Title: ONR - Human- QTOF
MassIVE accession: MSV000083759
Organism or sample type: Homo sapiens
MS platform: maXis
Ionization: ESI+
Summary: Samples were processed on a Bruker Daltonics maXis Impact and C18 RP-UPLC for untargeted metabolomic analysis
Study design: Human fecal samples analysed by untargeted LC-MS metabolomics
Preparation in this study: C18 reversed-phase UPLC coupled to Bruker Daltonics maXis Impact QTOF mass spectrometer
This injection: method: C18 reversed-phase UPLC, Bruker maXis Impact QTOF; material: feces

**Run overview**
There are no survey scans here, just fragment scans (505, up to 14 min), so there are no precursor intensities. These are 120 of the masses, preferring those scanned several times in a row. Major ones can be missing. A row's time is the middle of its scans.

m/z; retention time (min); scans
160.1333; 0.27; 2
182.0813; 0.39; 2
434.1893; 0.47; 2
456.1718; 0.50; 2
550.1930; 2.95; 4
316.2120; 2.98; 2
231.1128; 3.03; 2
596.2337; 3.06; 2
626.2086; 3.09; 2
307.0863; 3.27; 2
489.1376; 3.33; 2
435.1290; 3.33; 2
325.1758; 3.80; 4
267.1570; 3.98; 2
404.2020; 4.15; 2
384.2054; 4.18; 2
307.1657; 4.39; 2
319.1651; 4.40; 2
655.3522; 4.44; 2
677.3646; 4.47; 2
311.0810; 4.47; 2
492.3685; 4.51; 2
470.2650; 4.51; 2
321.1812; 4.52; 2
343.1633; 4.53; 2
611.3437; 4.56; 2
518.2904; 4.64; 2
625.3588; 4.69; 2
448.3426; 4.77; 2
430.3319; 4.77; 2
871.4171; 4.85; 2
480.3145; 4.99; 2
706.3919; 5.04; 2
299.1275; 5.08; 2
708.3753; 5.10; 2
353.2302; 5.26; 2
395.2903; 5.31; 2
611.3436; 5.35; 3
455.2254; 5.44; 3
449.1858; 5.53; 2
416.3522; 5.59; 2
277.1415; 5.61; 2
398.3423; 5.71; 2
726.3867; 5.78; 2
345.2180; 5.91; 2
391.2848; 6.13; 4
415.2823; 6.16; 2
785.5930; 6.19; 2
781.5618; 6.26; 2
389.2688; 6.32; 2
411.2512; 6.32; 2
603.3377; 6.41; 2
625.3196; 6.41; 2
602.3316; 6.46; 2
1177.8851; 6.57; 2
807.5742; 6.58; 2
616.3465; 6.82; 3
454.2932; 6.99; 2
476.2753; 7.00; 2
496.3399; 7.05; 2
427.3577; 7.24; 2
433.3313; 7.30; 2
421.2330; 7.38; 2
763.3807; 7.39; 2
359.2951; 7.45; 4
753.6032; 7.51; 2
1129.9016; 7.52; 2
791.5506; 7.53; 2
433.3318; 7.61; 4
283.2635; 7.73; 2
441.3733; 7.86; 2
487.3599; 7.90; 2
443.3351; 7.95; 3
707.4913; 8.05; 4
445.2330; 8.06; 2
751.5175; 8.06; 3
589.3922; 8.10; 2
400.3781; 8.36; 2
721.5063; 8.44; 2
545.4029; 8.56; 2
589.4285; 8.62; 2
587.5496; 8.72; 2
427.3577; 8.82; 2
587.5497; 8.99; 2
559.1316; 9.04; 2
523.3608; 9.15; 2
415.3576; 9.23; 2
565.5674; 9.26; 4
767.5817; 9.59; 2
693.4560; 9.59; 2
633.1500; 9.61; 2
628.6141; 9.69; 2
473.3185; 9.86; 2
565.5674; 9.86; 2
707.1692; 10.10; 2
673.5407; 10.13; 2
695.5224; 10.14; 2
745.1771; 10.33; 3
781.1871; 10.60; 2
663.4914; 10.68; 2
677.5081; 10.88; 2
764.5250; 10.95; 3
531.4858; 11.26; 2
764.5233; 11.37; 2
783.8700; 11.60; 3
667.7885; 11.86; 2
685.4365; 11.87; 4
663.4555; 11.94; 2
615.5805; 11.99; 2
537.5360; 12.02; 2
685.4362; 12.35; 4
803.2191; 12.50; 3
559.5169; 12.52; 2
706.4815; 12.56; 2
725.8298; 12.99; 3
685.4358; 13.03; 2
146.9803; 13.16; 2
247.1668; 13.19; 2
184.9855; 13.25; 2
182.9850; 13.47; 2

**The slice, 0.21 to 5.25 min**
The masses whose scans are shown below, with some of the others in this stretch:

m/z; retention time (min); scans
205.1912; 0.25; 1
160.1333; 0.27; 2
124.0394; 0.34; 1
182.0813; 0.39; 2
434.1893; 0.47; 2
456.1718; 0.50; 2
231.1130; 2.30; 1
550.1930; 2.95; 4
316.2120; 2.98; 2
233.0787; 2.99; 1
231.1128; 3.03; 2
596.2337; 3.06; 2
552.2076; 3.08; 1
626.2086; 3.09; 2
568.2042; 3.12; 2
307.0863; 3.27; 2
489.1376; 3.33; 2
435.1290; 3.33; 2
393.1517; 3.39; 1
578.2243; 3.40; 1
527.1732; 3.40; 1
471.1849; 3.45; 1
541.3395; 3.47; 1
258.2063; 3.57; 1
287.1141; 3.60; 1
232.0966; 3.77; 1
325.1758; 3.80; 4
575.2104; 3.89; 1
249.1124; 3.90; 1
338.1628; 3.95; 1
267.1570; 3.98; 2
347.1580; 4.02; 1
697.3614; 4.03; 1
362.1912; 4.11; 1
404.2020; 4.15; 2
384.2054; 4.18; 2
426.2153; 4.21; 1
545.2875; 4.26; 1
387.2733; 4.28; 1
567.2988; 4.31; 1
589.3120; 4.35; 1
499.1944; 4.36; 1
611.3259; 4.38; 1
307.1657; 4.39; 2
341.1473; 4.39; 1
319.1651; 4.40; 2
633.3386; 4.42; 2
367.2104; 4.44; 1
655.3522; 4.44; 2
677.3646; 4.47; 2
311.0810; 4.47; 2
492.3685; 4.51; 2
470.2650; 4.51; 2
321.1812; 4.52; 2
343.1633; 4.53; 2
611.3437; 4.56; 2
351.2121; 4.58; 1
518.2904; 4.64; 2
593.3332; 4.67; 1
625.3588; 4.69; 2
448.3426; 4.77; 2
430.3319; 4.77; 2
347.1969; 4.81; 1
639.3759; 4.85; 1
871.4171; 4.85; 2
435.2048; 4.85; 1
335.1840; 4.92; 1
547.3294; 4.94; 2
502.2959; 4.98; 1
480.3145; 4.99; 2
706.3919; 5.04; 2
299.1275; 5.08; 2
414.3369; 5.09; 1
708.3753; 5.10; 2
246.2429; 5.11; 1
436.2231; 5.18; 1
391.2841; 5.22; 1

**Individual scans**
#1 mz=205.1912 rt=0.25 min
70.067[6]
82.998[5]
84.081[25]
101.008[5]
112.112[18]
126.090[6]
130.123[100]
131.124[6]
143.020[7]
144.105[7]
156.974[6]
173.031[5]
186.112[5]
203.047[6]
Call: Tentative composition C10H25N2O2+. The call may need more than this one scan.
Possible structures for C10H24N2O2 [M+H]+ (probability): 3-[4-(3-hydroxypropylamino)butylamino]propan-1-ol, OCCCNCCCCNCCCO 0.47; other 0.53
Peaks: 84.081: C5H10N+; 112.112: C7H14N+; 130.123: C7H16NO+ (loss of C3H9NO)

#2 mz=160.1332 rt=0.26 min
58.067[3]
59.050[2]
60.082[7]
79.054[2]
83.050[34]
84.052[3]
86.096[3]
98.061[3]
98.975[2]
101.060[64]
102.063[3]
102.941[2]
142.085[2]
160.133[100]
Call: Composition C8H18NO2+; not identified further.
Peaks: 83.050: C5H7O+; 86.096: C5H12N+ (loss of C3H6O2); 101.060: C5H9O2+ (loss of C3H9N); 160.133: precursor

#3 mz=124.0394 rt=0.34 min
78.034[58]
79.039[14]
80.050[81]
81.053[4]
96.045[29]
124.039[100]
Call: Likely nicotinic acid, O=C(O)c1cccnc1 (C6H5NO2, [M+H]+). Likely class: Pyridines and derivatives.
Possible structures for C6H5NO2 [M+H]+ (probability): nicotinic acid, O=C(O)c1cccnc1 0.89; other 0.11
Peaks: 78.034: C5H4N+ (loss of CH2O2); 80.050: C5H6N+ (loss of CO2); 96.045: C5H6NO+ (loss of CO); 124.039: precursor

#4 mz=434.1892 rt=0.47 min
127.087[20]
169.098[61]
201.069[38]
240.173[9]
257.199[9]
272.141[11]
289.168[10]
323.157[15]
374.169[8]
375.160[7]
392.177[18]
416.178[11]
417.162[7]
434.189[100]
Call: C17H32N5O4S2+; most likely C17H31N5O4S2 as [M+H]+. No structure assigned. This scan alone may not settle the call.
Peaks: 127.087: C6H11N2O+; 169.098: C8H13N2O2+; 289.168: C12H25N4O2S+; 323.157: C12H27N4O2S2+; 416.178: C17H30N5O3S2+ (loss of H2O); 417.162: C17H29N4O4S2+ (loss of NH3); 434.189: precursor

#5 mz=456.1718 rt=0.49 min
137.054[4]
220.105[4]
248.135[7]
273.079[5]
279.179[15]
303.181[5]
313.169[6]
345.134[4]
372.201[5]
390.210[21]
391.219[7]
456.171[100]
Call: Elutes with scan 4, and together they fit one molecule, C17H31N5O4S2, as [M+H]+ there and [M+Na]+ here. That would make the ion C17H31N5NaO4S2+.
Peaks: 248.135: C8H18N5O4+; 279.179: C12H24N4NaO2+; 313.169: C14H25N4O2S+; 390.210: C17H29N5NaO4+ (loss of H2S2); 391.219: C17H30N5NaO4+•; 456.171: precursor

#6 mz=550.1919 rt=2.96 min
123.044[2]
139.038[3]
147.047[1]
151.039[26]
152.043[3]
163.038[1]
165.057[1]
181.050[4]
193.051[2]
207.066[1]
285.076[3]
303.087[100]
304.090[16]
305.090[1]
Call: Tentative composition C26H32NO12+. Another ion of the same compound would help confirm this.
Peaks: 151.039: C8H7O3+; 181.050: C9H9O4+; 303.087: C16H15O6+

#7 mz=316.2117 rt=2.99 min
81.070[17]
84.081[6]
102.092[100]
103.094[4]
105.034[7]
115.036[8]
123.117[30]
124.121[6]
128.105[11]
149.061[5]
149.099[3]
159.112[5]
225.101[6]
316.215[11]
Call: C16H30NO5+; most likely C16H29NO5 as [M+H]+. No structure assigned. This scan alone may not settle the call.
Possible structures for C16H29NO5 [M+H]+ (probability): COC(=O)CCC(=O)OCCN1C(C)(C)CC(O)CC1(C)C 0.17; COC(=O)CCC(=O)OC1CC(C)(C)N(CCO)C(C)(C)C1 (in silico) 0.04; other 0.79
Peaks: 81.070: C6H9+; 84.081: C5H10N+; 102.092: C5H12NO+; 105.034: C7H5O+; 123.117: C9H15+; 316.215: precursor

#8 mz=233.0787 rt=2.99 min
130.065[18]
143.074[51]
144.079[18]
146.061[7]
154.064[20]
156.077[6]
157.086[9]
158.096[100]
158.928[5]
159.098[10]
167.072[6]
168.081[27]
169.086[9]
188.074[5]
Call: Low-mass fragments fit 168.081 C12H10N+, 157.086 C8H13O3+, 130.065 C9H8N+. No formula scored well. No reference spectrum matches.

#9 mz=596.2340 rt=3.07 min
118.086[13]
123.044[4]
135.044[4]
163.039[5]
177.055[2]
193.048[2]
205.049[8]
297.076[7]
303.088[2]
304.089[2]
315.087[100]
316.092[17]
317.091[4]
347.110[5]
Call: Tentative composition C28H38NO13+.
Peaks: 118.086: C5H12NO2+; 123.044: C7H7O2+; 163.039: C9H7O3+; 205.049: C11H9O4+; 297.076: C17H13O5+; 315.087: C17H15O6+

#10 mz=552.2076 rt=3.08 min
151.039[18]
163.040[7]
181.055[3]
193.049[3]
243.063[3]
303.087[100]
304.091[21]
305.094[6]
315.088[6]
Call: Tentative composition C26H34NO12+.
Peaks: 151.039: C8H7O3+; 303.087: C16H15O6+

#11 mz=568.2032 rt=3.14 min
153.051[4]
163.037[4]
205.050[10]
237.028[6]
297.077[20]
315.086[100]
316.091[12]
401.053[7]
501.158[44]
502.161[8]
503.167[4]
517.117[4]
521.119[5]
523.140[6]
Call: Tentative composition C26H34NO13+.
Peaks: 205.050: C11H9O4+; 297.077: C17H13O5+; 315.086: C17H15O6+

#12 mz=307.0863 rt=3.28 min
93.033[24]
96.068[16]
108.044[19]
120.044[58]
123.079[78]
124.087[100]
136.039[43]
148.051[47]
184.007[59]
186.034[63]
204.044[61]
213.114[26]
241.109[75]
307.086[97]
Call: Likely Cc1cc(C)nc(NS(=O)(=O)c2ccc(NC=O)cc2)n1 (C13H14N4O3S, [M+H]+). Likely class: Benzene and substituted derivatives.
Possible structures for C13H14N4O3S [M+H]+ (probability): Cc1cc(C)nc(NS(=O)(=O)c2ccc(NC=O)cc2)n1 0.72; other 0.28
Peaks: 93.033: C6H5O+; 108.044: C6H6NO+; 120.044: C7H6NO+ from *c1ccc(NC=O)cc1; 123.079: C6H9N3+•; 124.087: C6H10N3+ from *Nc1nc(C)cc(C)n1; 136.039: C7H6NO2+; 148.051: C7H6N3O+; 184.007: C7H6NO3S+ from *S(=O)(=O)c1ccc(NC=O)cc1; 186.034: C6H8N3O2S+ from *S(=O)(=O)Nc1nc(C)cc(C)n1; 204.044: C6H10N3O3S+; 213.114: C12H13N4+ (loss of CH2O3S); 241.109: C13H13N4O+ (loss of H2O2S); 307.086: precursor

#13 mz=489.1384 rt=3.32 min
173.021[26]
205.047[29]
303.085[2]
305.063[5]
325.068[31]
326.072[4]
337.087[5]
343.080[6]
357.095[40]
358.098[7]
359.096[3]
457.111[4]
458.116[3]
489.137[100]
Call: C22H26NaO11+; most likely C22H26O11 as [M+Na]+. No structure assigned.
Peaks: 173.021: C8H6NaO3+; 205.047: C9H10NaO4+; 303.085: C14H16NaO6+; 305.063: C13H14NaO7+; 325.068: C16H14NaO6+; 343.080: C18H15O7+; 357.095: C17H18NaO7+; 457.111: C21H22NaO10+ (loss of CH4O); 489.137: precursor

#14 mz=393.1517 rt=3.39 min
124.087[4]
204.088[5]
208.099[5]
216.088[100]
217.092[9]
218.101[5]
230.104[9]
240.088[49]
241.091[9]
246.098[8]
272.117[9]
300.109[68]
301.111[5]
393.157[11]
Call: Tentatively COC(=O)NC(C(=O)OC)C(O)Cc1c(C)nc2n(C)c3nc[nH]c3c(=O)n12 (C16H20N6O6, [M+H]+). Likely class: Carboxylic acids and derivatives.
Possible structures for C16H20N6O6 [M+H]+ (probability): COC(=O)NC(C(=O)OC)C(O)Cc1c(C)nc2n(C)c3nc[nH]c3c(=O)n12 0.65; COC(=O)NC(CC(O)c1c(C)nc2n(C)c3nc[nH]c3c(=O)n12)C(=O)OC (in silico) 0.03; other 0.32
Peaks: 204.088: C9H10N5O+; 216.088: C10H10N5O+; 230.104: C11H12N5O+; 240.088: C12H10N5O+; 246.098: C11H12N5O2+; 300.109: C14H14N5O3+ (loss of C2H7NO3)

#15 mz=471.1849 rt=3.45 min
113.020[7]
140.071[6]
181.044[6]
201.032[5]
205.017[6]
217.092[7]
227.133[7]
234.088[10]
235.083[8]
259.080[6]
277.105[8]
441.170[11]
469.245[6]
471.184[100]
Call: Composition C20H32NaO11+; not identified further. This scan alone may not settle the call.

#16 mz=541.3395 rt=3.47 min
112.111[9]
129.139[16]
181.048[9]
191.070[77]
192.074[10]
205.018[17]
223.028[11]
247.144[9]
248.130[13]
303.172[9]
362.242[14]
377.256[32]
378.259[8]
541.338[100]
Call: Tentative composition C30H45N4O5+.
Peaks: 112.111: C7H14N+; 129.139: C7H17N2+; 181.048: C7H7N3O3+•; 191.070: C11H11O3+; 247.144: C14H19N2O2+; 303.172: C17H23N2O3+; 377.256: C20H33N4O3+; 541.338: precursor

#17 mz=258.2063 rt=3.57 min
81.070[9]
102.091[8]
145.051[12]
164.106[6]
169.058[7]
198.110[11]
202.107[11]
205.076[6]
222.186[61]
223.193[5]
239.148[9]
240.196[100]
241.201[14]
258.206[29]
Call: Tentative composition C14H28NO3+. This scan alone may not settle the call.
Peaks: 81.070: C6H9+; 102.091: C5H12NO+; 222.186: C14H24NO+ (loss of 2 H2O); 240.196: C14H26NO2+ (loss of H2O); 258.206: precursor

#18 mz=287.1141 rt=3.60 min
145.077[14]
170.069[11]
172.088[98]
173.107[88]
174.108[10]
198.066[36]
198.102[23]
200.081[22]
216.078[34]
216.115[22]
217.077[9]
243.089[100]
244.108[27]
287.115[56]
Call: Composition C14H15N4O3+; not identified further. Likely class: Pteridines and derivatives.
Peaks: 170.069: C7H10N2O3+•; 172.088: C12H12O+•; 173.107: C11H13N2+; 198.066: C11H8N3O+ (loss of C3H7NO2); 198.102: C12H12N3+ (loss of C2H3NO3); 200.081: C11H10N3O+ (loss of C3H5NO2); 244.108: C13H14N3O2+ (loss of HNCO); 287.115: precursor

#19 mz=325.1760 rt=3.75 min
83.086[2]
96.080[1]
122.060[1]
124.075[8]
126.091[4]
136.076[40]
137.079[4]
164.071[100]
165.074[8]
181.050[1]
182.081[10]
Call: Tentative composition C16H25N2O5+. The call may need more than this one scan.
Peaks: 124.075: C7H10NO+; 126.091: C7H12NO+; 136.076: C8H10NO+; 164.071: C9H10NO2+; 182.081: C9H12NO3+

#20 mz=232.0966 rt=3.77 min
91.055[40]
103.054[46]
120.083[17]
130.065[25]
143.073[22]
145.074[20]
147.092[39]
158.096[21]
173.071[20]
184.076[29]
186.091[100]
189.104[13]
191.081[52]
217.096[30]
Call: Tentative composition C13H14NO3+.
Possible structures for C13H13NO3 [M+H]+ (probability): Pestallic acid G, CC(=CCC(=O)O)c1cc2cc(N)ccc2o1 0.07; (4,6-Dimethyl-2-oxo-2H-quinolin-1-yl)-acetic acid, Cc1ccc2c(c1)c(C)cc(=O)n2CC(=O)O 0.03; other 0.90
Peaks: 103.054: C8H7+; 130.065: C9H8N+; 143.073: C10H9N+•; 158.096: C11H12N+ (loss of C2H2O3); 184.076: C12H10NO+ (loss of CH4O2); 186.091: C12H12NO+ (loss of CH2O2)

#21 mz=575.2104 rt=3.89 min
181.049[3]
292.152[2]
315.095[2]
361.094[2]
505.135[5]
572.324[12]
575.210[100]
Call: Tentative composition C27H36NaO12+.

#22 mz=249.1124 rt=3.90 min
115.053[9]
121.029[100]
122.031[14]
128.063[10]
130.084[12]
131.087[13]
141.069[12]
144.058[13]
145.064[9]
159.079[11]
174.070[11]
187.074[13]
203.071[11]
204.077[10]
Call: Composition C14H17O4+; not identified further. This scan alone may not settle the call.
Peaks: 121.029: C7H5O2+; 141.069: C11H9+; 144.058: C10H8O+•; 159.079: C11H11O+ (loss of C3H6O3); 187.074: C12H11O2+ (loss of C2H6O2)

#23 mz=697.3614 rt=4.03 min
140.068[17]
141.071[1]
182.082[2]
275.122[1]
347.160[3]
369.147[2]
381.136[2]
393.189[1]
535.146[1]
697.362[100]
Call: Formula C38H45FN8O4 ([M+H]+), rings plus double bonds: 20. No structure assigned.
Peaks: 347.160: C19H19N6O+; 697.362: precursor

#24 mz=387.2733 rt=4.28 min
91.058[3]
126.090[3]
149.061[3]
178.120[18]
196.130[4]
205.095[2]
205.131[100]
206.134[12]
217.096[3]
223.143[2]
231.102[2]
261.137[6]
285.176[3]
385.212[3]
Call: Composition C20H36N4NaO2+; not identified further.
Peaks: 178.120: C9H17NNaO+; 205.131: C10H18N2NaO+

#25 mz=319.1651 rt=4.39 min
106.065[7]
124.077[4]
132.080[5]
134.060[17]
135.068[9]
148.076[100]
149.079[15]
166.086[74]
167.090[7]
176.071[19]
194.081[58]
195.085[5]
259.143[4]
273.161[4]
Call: C17H23N2O4+; most likely C17H22N2O4 as [M+H]+. No structure assigned.
Peaks: 106.065: C7H8N+; 132.080: C9H10N+; 134.060: C8H8NO+; 148.076: C9H10NO+; 166.086: C9H12NO2+; 176.071: C10H10NO2+; 194.081: C10H12NO3+; 259.143: C15H19N2O2+ (loss of C2H4O2)

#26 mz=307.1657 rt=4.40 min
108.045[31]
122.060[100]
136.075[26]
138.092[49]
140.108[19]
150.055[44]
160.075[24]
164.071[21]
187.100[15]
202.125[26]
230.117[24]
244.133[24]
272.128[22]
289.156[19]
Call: Composition C16H23N2O4+; not identified further.
Peaks: 108.045: C6H6NO+; 122.060: C7H8NO+; 136.075: C8H10NO+; 138.092: C8H12NO+; 140.108: C8H14NO+; 150.055: C8H8NO2+; 160.075: C10H10NO+; 164.071: C9H10NO2+; 187.100: C12H13NO+•; 244.133: C15H18NO2+ (loss of CH5NO2); 272.128: C16H18NO3+ (loss of H2O + NH3); 289.156: C16H21N2O3+ (loss of H2O)

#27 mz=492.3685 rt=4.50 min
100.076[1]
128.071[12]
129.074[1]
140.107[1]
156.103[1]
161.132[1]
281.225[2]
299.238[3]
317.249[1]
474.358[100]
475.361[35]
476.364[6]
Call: C29H50NO5+; most likely C29H49NO5 as [M+H]+. No structure assigned.
Peaks: 128.071: C6H10NO2+; 474.358: C29H48NO4+ (loss of H2O)

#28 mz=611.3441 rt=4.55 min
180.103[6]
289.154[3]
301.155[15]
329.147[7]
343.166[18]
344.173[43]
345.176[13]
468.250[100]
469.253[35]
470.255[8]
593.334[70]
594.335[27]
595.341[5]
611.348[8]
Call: C33H47N4O7+; most likely C33H46N4O7 as [M+H]+. No structure assigned. Likely class: Tetrapyrroles and derivatives.
Possible structures for C33H46N4O7 [M+H]+ (probability): CCC1C(C=C2NC(Cc3[nH]c(CC4NC(=O)C(C(C)O)=C4C)c(C)c3CCC(=O)O)=C(CCC(=O)O)C2C)NC(=O)C1C 0.06; CC=C1C(O)NC(Cc2[nH]c(C=c3[nH]c(=C(O)C4NC(=O)C(C)C4CC)c(C)c3CCC(=O)O)c(CCC(=O)O)c2C)C1C 0.06; other 0.88
Peaks: 301.155: C17H21N2O3+; 343.166: C19H23N2O4+; 344.173: C19H24N2O4+•; 468.250: C26H34N3O5+; 593.334: C33H45N4O6+ (loss of H2O); 611.348: precursor

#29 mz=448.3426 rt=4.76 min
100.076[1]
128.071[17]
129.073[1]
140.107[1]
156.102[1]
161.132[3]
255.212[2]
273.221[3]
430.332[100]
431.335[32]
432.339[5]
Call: Composition C27H46NO4+; not identified further. Likely class: Steroids and steroid derivatives.
Peaks: 128.071: C6H10NO2+; 430.332: C27H44NO3+ (loss of H2O)

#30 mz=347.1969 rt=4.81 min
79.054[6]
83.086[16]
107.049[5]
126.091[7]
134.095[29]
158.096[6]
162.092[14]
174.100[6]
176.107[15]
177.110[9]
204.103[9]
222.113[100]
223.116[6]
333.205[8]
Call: Tentative composition C19H27N2O4+. Another ion of the same compound would help confirm this.
Peaks: 79.054: C6H7+; 83.086: C6H11+; 107.049: C7H7O+; 126.091: C7H12NO+; 158.096: C11H12N+; 176.107: C11H14NO+; 204.103: C12H14NO2+; 222.113: C12H16NO3+

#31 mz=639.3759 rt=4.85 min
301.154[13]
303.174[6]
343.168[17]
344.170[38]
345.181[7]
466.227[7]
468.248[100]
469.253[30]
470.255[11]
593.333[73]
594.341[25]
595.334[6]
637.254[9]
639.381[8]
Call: C35H51N4O7+; most likely C35H50N4O7 as [M+H]+. No structure assigned. Likely class: Tetrapyrroles and derivatives.
Peaks: 301.154: C17H21N2O3+; 303.174: C22H23O+; 343.168: C22H21N3O+•; 344.170: C16H26NO7+; 345.181: C19H25N2O4+; 468.248: C26H34N3O5+; 593.333: C33H45N4O6+ (loss of C2H6O); 639.381: precursor

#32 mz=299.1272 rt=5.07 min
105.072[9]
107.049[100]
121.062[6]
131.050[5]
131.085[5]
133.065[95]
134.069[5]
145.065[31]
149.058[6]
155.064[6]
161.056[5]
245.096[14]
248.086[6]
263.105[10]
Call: Level 2: Enterolactone | C18H18O4 | [M+H]+ | O=C1OCC(Cc2cccc(O)c2)C1Cc1cccc(O)c1.
Peaks: 107.049: C7H7O+ from *Cc1cccc(O)c1; 131.050: C9H7O+; 133.065: C9H9O+; 145.065: C10H9O+; 245.096: C18H13O+ (loss of 3 H2O)

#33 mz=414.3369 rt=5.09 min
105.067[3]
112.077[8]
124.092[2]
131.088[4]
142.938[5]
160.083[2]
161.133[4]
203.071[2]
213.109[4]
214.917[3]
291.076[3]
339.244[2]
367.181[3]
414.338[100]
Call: Tentative composition C27H44NO2+. This scan alone may not settle the call.

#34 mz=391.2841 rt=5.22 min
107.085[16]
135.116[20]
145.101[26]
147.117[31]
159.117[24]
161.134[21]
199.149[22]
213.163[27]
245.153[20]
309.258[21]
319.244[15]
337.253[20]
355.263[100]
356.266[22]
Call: Level 2: cholic acid | C24H40O5 | [M+H-H2O]+ | CC(CCC(=O)O)C1CCC2C3C(O)CC4CC(O)CCC4(C)C3CC(O)C12C The spectrum does not separate it from 6a,12a-Dihydroxylithocholic acid (CC(CCC(=O)O)C1CCC2C3CC(O)C4CC(O)CCC4(C)C3CC(O)C12C). Belongs to Lipids and lipid-like molecules > Steroids and steroid derivatives.
Peaks: 107.085: C8H11+; 135.116: C10H15+; 145.101: C11H13+; 147.117: C11H15+; 159.117: C12H15+; 199.149: C15H19+; 213.163: C16H21+; 245.153: C16H21O2+; 309.258: C23H33+; 337.253: C24H33O+ (loss of 3 H2O); 355.263: C24H35O2+ (loss of 2 H2O)

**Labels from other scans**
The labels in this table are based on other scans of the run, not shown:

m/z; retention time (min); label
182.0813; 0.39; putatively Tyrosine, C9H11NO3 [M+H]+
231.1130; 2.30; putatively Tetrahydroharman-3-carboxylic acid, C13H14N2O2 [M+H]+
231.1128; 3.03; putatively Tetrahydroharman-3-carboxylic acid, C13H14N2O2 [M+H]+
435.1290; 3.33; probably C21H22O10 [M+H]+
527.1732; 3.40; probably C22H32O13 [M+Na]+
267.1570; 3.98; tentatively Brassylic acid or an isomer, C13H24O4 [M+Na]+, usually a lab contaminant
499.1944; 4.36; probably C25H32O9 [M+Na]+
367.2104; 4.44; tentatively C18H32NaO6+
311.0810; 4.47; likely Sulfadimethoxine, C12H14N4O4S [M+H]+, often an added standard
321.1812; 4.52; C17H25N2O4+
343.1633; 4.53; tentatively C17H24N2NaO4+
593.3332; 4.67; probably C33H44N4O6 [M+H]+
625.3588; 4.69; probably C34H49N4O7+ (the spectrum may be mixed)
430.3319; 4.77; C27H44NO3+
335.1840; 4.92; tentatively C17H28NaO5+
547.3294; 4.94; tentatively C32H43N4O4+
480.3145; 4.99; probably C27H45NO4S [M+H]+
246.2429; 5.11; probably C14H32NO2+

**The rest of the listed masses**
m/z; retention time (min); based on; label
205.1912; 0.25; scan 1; tentatively C10H25N2O2+
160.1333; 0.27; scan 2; C8H18NO2+
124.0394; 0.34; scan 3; likely nicotinic acid, C6H5NO2 [M+H]+
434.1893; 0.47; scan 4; probably C17H31N5O4S2 [M+H]+
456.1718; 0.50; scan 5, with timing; probably [M+Na]+ of the molecule that gives 434.1893 (C17H31N5O4S2)
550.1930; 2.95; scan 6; tentatively C26H32NO12+
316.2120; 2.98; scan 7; probably C16H29NO5 [M+H]+
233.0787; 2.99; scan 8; unknown
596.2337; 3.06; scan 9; tentatively C28H38NO13+
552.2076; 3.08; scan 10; tentatively C26H34NO12+
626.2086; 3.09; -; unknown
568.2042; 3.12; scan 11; tentatively C26H34NO13+
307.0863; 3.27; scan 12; likely Cc1cc(C)nc(NS(=O)(=O)c2ccc(NC=O)cc2)n1, C13H14N4O3S [M+H]+
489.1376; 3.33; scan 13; probably C22H26O11 [M+Na]+
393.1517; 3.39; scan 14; tentatively COC(=O)NC(C(=O)OC)C(O)Cc1c(C)nc2n(C)c3nc[nH]c3c(=O)n12, C16H20N6O6 [M+H]+
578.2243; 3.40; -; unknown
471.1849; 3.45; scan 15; probably C20H32NaO11+
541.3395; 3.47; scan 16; tentatively C30H45N4O5+
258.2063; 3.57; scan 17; tentatively C14H28NO3+
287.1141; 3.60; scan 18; C14H15N4O3+
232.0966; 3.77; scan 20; tentatively C13H14NO3+
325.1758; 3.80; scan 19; tentatively C16H25N2O5+
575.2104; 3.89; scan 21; tentatively C27H36NaO12+
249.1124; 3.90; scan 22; probably C14H17O4+
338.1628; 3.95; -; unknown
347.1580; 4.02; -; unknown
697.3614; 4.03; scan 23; probably C38H45FN8O4 [M+H]+
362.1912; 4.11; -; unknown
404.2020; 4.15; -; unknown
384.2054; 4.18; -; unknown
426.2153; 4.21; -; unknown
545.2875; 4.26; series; likely an ethoxylated polymer, one of a series with steps of C2H4O
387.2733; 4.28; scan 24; C20H36N4NaO2+
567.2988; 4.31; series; likely an ethoxylated polymer, one of a series with steps of C2H4O
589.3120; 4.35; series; likely an ethoxylated polymer, one of a series with steps of C2H4O
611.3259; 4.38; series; likely an ethoxylated polymer, one of a series with steps of C2H4O
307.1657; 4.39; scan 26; C16H23N2O4+
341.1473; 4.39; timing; probably [M+Na]+ of the molecule that gives 319.1651 (C17H22N2O4)
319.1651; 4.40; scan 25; probably C17H22N2O4 [M+H]+
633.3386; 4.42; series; likely an ethoxylated polymer, one of a series with steps of C2H4O
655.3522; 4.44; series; likely an ethoxylated polymer, one of a series with steps of C2H4O
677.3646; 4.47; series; likely an ethoxylated polymer, one of a series with steps of C2H4O
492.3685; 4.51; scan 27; probably C29H49NO5 [M+H]+
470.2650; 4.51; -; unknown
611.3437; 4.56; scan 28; probably C33H46N4O7 [M+H]+
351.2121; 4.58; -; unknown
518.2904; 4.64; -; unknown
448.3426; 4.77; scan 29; C27H46NO4+
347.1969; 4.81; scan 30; tentatively C19H27N2O4+
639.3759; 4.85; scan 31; probably C35H50N4O7 [M+H]+
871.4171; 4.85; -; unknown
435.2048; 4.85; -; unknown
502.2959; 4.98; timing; probably [M+Na]+ of the molecule that gives 480.3145 (C27H45NO4S)
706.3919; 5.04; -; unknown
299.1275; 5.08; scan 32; putatively Enterolactone, C18H18O4 [M+H]+
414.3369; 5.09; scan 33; tentatively C27H44NO2+
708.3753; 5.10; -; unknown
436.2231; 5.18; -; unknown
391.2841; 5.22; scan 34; putatively cholic acid or an isomer, C24H40O5 [M+H-H2O]+

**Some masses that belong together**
- At 0.47 min, 2 masses probably come from one molecule, C17H31N5O4S2: 434.1893 [M+H]+ and 456.1718 [M+Na]+.
- At 4.40 min, 2 masses probably come from one molecule, C17H22N2O4: 319.1651 [M+H]+ and 341.1473 [M+Na]+.
- At 4.99 min, 2 masses probably come from one molecule, C27H45NO4S: 480.3145 [M+H]+ and 502.2959 [M+Na]+.